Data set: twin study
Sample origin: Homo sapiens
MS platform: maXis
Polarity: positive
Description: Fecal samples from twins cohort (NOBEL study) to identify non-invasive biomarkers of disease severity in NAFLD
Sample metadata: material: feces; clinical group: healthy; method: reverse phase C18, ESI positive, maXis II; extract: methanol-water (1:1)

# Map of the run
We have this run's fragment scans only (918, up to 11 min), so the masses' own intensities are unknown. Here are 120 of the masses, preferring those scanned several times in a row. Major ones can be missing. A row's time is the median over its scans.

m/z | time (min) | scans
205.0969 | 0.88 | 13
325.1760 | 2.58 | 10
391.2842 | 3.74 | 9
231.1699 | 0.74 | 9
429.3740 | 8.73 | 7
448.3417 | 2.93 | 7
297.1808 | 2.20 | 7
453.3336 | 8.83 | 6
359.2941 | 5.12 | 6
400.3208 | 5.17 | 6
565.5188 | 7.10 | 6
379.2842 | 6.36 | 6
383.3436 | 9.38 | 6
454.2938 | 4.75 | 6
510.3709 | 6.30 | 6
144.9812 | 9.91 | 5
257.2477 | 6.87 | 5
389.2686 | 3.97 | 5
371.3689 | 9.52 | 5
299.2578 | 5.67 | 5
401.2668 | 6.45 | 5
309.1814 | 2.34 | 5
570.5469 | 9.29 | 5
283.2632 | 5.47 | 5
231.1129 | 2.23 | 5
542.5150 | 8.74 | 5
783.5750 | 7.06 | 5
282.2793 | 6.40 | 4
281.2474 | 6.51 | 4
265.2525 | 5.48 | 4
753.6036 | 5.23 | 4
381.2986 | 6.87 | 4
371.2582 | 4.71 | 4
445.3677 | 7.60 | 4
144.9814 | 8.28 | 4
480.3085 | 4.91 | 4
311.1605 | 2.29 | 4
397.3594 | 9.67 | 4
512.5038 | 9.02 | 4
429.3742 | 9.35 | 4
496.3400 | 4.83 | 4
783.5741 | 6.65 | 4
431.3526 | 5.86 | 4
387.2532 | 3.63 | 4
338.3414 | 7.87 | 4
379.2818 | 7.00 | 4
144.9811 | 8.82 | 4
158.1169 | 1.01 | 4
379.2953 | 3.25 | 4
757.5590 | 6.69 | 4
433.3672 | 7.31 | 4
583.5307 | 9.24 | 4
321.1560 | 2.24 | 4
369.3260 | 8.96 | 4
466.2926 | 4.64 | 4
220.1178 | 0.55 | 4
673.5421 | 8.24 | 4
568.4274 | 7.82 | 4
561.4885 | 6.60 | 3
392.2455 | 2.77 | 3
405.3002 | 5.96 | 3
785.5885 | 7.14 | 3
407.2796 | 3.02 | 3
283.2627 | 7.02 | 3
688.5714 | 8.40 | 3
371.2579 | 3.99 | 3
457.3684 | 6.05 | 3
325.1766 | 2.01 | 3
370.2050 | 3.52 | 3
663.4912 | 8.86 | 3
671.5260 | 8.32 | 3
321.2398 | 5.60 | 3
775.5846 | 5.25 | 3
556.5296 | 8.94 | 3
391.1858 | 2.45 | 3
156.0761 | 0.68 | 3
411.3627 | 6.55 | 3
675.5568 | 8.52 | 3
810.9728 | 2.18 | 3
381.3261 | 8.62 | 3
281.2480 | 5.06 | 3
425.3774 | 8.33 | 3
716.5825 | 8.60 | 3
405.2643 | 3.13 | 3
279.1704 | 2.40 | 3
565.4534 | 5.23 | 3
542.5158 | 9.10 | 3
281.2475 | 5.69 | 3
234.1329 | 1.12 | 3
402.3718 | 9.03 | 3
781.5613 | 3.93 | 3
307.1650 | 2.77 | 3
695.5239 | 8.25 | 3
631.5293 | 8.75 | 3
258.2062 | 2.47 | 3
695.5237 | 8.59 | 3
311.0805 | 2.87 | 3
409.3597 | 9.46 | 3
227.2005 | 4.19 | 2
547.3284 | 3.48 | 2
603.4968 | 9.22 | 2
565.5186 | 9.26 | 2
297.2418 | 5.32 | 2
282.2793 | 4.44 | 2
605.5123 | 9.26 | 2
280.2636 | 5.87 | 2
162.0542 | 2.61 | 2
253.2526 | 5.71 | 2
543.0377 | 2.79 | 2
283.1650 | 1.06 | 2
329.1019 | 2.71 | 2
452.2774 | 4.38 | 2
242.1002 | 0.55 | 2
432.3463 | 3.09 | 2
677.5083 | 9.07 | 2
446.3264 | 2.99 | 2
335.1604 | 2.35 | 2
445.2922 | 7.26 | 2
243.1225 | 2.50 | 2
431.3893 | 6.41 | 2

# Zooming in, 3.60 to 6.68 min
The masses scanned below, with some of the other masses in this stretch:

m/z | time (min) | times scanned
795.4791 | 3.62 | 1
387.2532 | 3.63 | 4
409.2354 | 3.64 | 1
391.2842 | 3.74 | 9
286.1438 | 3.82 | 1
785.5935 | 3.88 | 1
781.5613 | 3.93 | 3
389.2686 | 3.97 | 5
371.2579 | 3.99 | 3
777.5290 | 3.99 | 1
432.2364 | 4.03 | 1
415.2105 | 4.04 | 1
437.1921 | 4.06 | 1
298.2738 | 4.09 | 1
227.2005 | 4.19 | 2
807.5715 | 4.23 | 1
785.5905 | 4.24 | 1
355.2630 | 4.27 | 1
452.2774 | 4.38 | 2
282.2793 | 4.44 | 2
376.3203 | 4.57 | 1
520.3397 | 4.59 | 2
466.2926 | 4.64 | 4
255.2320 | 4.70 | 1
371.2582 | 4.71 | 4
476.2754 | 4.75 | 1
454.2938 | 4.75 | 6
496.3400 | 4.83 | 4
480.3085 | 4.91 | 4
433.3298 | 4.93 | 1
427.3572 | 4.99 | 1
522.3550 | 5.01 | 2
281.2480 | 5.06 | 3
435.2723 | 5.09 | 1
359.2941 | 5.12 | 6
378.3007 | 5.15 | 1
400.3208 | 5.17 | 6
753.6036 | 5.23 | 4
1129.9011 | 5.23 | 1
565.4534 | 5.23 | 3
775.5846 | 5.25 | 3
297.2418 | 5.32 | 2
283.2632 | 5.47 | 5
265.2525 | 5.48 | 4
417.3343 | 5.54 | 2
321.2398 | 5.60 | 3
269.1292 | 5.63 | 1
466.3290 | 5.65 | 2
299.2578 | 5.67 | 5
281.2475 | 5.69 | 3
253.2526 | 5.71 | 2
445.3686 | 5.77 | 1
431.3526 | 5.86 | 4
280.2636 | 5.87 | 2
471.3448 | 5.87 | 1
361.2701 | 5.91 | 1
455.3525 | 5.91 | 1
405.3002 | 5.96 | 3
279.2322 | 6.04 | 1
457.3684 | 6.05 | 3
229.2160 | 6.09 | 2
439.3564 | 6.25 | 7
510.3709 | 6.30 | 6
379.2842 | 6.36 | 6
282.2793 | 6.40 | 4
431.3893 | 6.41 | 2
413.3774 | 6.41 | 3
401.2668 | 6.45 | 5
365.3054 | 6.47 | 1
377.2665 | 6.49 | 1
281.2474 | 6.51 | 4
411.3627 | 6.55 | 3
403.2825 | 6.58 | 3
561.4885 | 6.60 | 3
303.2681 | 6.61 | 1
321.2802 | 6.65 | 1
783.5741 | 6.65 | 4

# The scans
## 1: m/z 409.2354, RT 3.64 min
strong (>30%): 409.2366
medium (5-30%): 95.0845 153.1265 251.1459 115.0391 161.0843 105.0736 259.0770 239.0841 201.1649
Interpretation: Fragments with one fitting formula: 115.0391 C5H7O3+, 95.0845 C7H11+. No confident formula. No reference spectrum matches.

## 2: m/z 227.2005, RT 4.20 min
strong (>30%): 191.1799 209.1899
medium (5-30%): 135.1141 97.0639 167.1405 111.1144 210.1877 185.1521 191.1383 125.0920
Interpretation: Precursor loses H2O to 209.1899, 2 H2O to 191.1799, C3H6 to 185.1521. Ion formula C14H27O2+; adduct and structure open. This scan alone may not settle the call.

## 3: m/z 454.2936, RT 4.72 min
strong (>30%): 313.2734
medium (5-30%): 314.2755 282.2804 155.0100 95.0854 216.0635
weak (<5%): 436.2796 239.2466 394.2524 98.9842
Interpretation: Level 3: LPE 16:0 | C21H44NO7P | [M+H]+.

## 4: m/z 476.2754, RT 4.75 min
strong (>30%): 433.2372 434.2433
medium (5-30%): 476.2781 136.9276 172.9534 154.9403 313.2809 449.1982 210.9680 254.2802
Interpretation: Comes out with scan 3, and the two masses fit one molecule, C21H44NO7P, as [M+H]+ there and [M+Na]+ here. That would make the ion C21H44NNaO7P+.

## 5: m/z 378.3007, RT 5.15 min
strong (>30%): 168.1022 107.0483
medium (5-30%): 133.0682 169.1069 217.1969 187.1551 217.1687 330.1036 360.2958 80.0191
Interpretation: Ion formula C23H40NO3+; adduct and structure open.

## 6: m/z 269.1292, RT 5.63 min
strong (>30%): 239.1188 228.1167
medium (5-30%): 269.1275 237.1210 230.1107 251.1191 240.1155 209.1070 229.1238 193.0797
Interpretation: Precursor loses H2O to 251.1191, CH2O to 239.1188. Ion formula C16H17N2O2+; adduct and structure open. This scan alone may not settle the call.

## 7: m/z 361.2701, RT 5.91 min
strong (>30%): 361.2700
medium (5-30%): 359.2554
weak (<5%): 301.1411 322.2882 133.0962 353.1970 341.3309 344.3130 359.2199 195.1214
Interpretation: Ion formula probably C21H38NaO3+. Another ion of the same compound would help confirm this.

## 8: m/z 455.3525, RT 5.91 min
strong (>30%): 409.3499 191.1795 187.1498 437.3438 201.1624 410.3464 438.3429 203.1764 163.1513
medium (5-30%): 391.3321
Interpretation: Ion formula C30H47O3+; adduct and structure open.

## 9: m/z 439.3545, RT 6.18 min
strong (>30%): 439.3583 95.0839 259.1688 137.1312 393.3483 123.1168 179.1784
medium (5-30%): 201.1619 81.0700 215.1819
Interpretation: Precursor loses CH2O2 to 393.3483. Fragments with one fitting formula: 137.1312 C10H17+, 123.1168 C9H15+, 81.0700 C6H9+. No confident formula. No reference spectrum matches.

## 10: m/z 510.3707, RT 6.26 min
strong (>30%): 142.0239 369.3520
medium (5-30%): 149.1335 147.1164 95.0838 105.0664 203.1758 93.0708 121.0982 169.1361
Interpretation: Precursor loses C2H8NO4P to 369.3520. Ion formula C29H53NO4P+; adduct and structure open. Much of the strong signal is not assigned to this ion.

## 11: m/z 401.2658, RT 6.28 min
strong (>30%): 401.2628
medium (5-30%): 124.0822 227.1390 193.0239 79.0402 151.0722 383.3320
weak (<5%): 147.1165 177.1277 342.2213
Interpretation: Ion formula probably C23H38NaO4+. This scan alone may not settle the call.

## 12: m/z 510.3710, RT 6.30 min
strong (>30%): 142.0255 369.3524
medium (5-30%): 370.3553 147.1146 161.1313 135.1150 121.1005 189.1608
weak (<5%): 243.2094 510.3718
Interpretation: Precursor loses C2H8NO4P to 369.3524. Tentatively CC(C)CCCC(C)C1CCC2C3CC=C4CC(OP(=O)(O)OCCN)CCC4(C)C3CCC12C or a related isomer (C29H52NO4P, [M+H]+). This scan alone may not settle the call. (p = 0.63).
Possible structures (probability):
- CC(C)CCCC(C)C1CCC2C3CC=C4CC(OP(=O)(O)OCCN)CCC4(C)C3CCC12C as [M+H]+ (40%)
- CC(C)CCCC(C)C1CCC2C3CC=C4CC(OP5(=O)OCCO5)CCC4(C)C3CCC12C as [M+NH4]+ (9%)
- something else (51%)

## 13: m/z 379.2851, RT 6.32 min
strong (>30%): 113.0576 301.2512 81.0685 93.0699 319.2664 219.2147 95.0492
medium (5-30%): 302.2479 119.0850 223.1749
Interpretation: Ion formula probably C23H39O4+. This scan alone may not settle the call. Much of the strong signal is not assigned to this ion.

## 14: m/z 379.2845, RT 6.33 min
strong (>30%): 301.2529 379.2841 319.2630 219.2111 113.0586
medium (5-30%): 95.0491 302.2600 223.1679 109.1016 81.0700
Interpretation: Precursor loses C2H4O2 to 319.2630. C23H39O4+; most likely C23H38O4 as [M+H]+. No structure assigned. (p = 0.84).
Possible structures for C23H38O4 [M+H]+ (probability):
- Persenone A, CCCCCC=CCC=CCCCCCC=CC(=O)CC(O)COC(C)=O (51%)
- something else (49%)

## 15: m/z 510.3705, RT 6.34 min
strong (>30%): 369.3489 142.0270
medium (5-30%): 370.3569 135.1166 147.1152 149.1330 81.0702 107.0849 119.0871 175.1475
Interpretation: Precursor loses C2H8NO4P to 369.3489. [M+H]+ of C29H52NO4P; best candidate, uncertain: CC(C)CCCC(C)C1CCC2C3CC=C4CC(OP(=O)(O)OCCN)CCC4(C)C3CCC12C. (p = 0.53). Class: Steroids and steroid derivatives.
Possible structures for C29H52NO4P [M+H]+ (probability):
- CC(C)CCCC(C)C1CCC2C3CC=C4CC(OP(=O)(O)OCCN)CCC4(C)C3CCC12C (53%)
- CC(C)CCCC(C)C1CCC2C3CC=C4CC(NCCOP(=O)(O)O)CCC4(C)C3CCC12C (in silico) (4%)
- something else (43%)

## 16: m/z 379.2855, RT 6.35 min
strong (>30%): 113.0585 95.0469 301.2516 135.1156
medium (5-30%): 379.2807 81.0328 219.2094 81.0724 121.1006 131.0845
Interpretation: Ion formula C23H39O4+; adduct and structure open. This scan alone may not settle the call. (p = 0.91)

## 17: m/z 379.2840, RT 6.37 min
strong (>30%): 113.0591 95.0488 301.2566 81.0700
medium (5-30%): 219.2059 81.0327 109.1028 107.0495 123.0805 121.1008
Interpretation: Ion formula C23H39O4+; adduct and structure open.

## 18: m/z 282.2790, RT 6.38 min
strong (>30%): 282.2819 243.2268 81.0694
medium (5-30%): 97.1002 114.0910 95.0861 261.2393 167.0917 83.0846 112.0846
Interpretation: Fragments with one fitting formula: 114.0910 C6H12NO+, 97.1002 C7H13+, 83.0846 C6H11+, 81.0694 C6H9+. No confident formula. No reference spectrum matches.

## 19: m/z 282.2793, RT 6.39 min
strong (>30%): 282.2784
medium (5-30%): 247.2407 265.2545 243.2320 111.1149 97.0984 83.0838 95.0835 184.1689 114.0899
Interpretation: Precursor loses H2O + NH3 to 247.2407. Probably FA 18:1 amide, C18H35NO, as [M+H]+.

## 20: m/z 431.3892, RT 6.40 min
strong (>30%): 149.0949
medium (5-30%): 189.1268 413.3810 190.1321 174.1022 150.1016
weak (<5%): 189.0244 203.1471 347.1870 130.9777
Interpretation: Tentative formulas, best first: C29H51O2+ 0.86. Top candidate: [M+H]+ of C29H50O2. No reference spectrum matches.

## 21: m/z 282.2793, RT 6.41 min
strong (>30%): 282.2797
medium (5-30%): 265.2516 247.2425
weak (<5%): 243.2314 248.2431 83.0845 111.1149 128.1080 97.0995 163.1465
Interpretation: Precursor loses NH3 to 265.2516, H2O + NH3 to 247.2425. Lipid FA 18:1 amide (C18H35NO, [M+H]+); chains and positions are not fixed.

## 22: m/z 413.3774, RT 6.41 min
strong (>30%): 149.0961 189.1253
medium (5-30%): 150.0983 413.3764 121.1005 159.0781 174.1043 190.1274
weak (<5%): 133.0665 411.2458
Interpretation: Ion formula probably C29H49O+. (p = 0.77) Class: Prenol lipids.

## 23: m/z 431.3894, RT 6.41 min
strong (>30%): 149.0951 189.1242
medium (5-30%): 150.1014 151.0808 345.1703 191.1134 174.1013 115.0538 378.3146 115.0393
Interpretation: Fragments with one fitting formula: 174.1013 C10H12N3+, 115.0538 C9H7+, 115.0393 C5H7O3+. No confident formula. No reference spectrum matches.

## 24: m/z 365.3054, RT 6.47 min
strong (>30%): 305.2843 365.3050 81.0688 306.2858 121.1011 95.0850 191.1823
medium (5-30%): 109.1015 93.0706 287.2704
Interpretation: Precursor loses C2H4O2 to 305.2843. Ion formula C23H41O3+; adduct and structure open. This scan alone may not settle the call. (p = 0.98)

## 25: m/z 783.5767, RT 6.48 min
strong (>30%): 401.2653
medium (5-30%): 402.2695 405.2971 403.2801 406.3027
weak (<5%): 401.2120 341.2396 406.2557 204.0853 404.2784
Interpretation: Ion formula probably C48H79O8+. This scan alone may not settle the call. (p = 0.63).
Possible structures for C48H78O8 [M+H]+ (probability):
- CC(CCC(=O)O)C1CCC2C3C(O)CC4CC(OC(=O)CCC(C)C5CCC6C7C(O)CC8CC(O)CCC8(C)C7CC(O)C56C)CCC4(C)C3CCC12C (23%)
- CC(CCC(=O)OC1CCC2(C)C(C1)CC(O)C1C2CC(O)C2(C)C(C(C)CCC(=O)O)CCC12)C1CCC2C3CCC4CC(O)CCC4(C)C3CC(O)C12C (6%)
- CC(CCC(=O)OC1CCC2(C)C(C1)CC(O)C1C2CC(O)C2(C)C(C(C)CCC(=O)O)CCC12)C1CCC2C3C(O)CC4CC(O)CCC4(C)C3CCC12C (4%)
- something else (67%)

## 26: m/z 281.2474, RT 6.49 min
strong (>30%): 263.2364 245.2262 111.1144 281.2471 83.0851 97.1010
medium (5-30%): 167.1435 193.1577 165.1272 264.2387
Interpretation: Precursor loses H2O to 263.2364, 2 H2O to 245.2262. C18H33O2+; most likely C18H32O2 as [M+H]+. No structure assigned. (p = 0.81) Class: Fatty Acyls.

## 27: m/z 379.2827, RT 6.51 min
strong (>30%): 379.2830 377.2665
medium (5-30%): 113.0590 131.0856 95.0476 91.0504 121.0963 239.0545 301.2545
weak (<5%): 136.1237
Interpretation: Ion formula probably C23H39O4+. This scan alone may not settle the call.

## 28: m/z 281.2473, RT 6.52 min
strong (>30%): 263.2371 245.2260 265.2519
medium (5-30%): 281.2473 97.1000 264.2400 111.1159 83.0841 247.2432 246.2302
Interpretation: Precursor loses H2O to 263.2371, 2 H2O to 245.2260. C18H33O2+; most likely C18H32O2 as [M+H]+. No structure assigned. (p = 0.82) Class: Fatty Acyls.

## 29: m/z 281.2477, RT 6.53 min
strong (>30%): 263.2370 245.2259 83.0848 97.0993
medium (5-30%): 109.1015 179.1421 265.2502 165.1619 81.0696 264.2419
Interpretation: Precursor loses H2O to 263.2370, 2 H2O to 245.2259. C18H33O2+; most likely C18H32O2 as [M+H]+. No structure assigned. (p = 0.81) Class: Fatty Acyls.

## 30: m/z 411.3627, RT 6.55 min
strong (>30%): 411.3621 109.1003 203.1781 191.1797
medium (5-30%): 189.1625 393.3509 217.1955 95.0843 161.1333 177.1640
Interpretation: Precursor loses H2O to 393.3509. C29H47O+; most likely C29H46O as [M+H]+. No structure assigned. (p = 0.86). Class: Prenol lipids.
Possible structures for C29H46O [M+H]+ (probability):
- CC1(C)CCC2CCC3(C)C(=CCC4C5(C)CCC(=O)C(C)(C)C5CCC43C)C2C1 (29%)
- CC1CCC2(C)CCC3(C)C(=CCC4C5(C)CCC(=O)C(C)C5CCC43C)C2C1C (3%)
- something else (68%)

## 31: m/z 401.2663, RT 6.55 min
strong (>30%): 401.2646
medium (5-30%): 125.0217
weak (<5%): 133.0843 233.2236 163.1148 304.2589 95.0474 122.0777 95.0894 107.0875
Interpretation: Ion formula probably C23H38NaO4+. This scan alone may not settle the call.

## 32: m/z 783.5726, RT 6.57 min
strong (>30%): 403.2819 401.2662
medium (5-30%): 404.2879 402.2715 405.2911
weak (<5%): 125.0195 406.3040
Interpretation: Ion formula probably C46H80NaO8+. (p = 0.60)

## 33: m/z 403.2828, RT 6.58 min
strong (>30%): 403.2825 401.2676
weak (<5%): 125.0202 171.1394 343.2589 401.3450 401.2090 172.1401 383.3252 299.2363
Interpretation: Ion formula probably C23H40NaO4+. Another ion of the same compound would help confirm this.

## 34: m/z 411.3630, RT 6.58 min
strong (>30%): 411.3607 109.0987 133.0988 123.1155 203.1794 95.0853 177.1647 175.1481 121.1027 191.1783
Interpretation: Ion formula probably C29H47O+. This scan alone may not settle the call.

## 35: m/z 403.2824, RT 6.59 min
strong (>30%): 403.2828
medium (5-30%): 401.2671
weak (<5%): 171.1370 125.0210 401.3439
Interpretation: Ion formula probably C23H40NaO4+. Another ion of the same compound would help confirm this.

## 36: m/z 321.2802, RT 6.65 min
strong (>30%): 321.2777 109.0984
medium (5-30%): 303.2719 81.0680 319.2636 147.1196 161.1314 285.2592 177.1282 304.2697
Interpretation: Precursor loses 2 H2O to 285.2592. Ion formula probably C21H37O2+. This scan alone may not settle the call.

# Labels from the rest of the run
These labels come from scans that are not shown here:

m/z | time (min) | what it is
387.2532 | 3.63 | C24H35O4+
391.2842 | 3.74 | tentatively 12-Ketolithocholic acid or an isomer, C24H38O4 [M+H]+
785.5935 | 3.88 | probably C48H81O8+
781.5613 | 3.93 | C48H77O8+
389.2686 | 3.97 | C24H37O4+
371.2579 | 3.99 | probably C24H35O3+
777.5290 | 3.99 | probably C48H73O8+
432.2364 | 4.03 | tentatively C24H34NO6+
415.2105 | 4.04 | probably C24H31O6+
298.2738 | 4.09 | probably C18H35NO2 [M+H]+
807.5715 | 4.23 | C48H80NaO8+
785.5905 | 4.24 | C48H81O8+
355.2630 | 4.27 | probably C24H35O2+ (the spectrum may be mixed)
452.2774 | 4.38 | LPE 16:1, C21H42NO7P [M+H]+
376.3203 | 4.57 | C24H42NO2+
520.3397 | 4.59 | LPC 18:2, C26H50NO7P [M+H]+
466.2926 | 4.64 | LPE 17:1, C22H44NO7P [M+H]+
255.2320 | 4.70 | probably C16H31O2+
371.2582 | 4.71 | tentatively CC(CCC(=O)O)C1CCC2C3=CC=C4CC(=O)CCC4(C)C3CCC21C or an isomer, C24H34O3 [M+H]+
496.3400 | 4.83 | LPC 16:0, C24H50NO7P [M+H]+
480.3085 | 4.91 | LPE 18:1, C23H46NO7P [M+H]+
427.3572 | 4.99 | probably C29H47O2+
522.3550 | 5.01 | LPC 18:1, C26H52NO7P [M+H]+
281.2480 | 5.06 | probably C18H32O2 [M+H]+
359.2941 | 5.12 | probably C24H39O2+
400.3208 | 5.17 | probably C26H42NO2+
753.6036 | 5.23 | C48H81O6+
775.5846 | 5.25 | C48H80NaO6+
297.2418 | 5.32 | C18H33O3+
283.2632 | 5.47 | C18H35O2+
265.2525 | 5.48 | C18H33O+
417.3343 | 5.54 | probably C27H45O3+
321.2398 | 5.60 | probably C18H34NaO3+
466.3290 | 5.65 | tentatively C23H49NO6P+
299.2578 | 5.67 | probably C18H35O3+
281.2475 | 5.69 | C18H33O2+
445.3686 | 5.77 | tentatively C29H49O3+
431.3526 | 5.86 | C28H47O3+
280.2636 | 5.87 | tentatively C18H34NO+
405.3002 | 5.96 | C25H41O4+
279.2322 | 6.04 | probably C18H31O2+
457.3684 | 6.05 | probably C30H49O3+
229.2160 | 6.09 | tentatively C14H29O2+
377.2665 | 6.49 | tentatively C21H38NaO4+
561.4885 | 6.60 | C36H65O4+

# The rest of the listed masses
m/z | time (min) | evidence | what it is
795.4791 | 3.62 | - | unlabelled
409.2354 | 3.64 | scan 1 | unlabelled
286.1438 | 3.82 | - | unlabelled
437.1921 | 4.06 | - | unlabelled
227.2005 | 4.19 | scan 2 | probably C14H27O2+
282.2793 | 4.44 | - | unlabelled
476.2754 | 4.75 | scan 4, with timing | probably [M+Na]+ of the molecule that gives 454.2938 (LPE 16:0)
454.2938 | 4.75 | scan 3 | LPE 16:0, C21H44NO7P [M+H]+
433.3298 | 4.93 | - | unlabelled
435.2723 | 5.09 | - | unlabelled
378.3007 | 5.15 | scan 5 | probably C23H40NO3+
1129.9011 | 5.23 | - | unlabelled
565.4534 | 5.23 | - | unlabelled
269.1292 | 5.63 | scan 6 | probably C16H17N2O2+
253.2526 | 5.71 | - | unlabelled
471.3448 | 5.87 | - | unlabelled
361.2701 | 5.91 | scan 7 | tentatively C21H38NaO3+
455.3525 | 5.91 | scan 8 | probably C30H47O3+
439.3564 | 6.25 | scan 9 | unlabelled
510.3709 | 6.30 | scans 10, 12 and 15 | tentatively CC(C)CCCC(C)C1CCC2C3CC=C4CC(OP(=O)(O)OCCN)CCC4(C)C3CCC12C or an isomer, C29H52NO4P [M+H]+
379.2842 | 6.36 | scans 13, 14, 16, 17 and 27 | probably C23H38O4 [M+H]+
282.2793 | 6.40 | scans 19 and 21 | likely FA 18:1 amide, C18H35NO [M+H]+, usually a lab contaminant
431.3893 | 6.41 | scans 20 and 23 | unlabelled
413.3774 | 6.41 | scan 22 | tentatively C29H49O+
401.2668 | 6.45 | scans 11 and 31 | tentatively C23H38NaO4+
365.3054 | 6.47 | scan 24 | probably C23H41O3+
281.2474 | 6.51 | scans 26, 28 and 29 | probably C18H32O2 [M+H]+
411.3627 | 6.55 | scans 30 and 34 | probably C29H46O [M+H]+
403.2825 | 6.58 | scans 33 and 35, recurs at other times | tentatively C23H40NaO4+ (perhaps background, or a peak's tail)
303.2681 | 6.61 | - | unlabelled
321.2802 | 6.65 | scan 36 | tentatively C21H37O2+
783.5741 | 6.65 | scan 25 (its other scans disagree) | tentatively C48H79O8+

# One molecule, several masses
- At 4.75 min, 2 masses probably come from one molecule, LPE 16:0 (C21H44NO7P): 454.2938 [M+H]+ and 476.2754 [M+Na]+.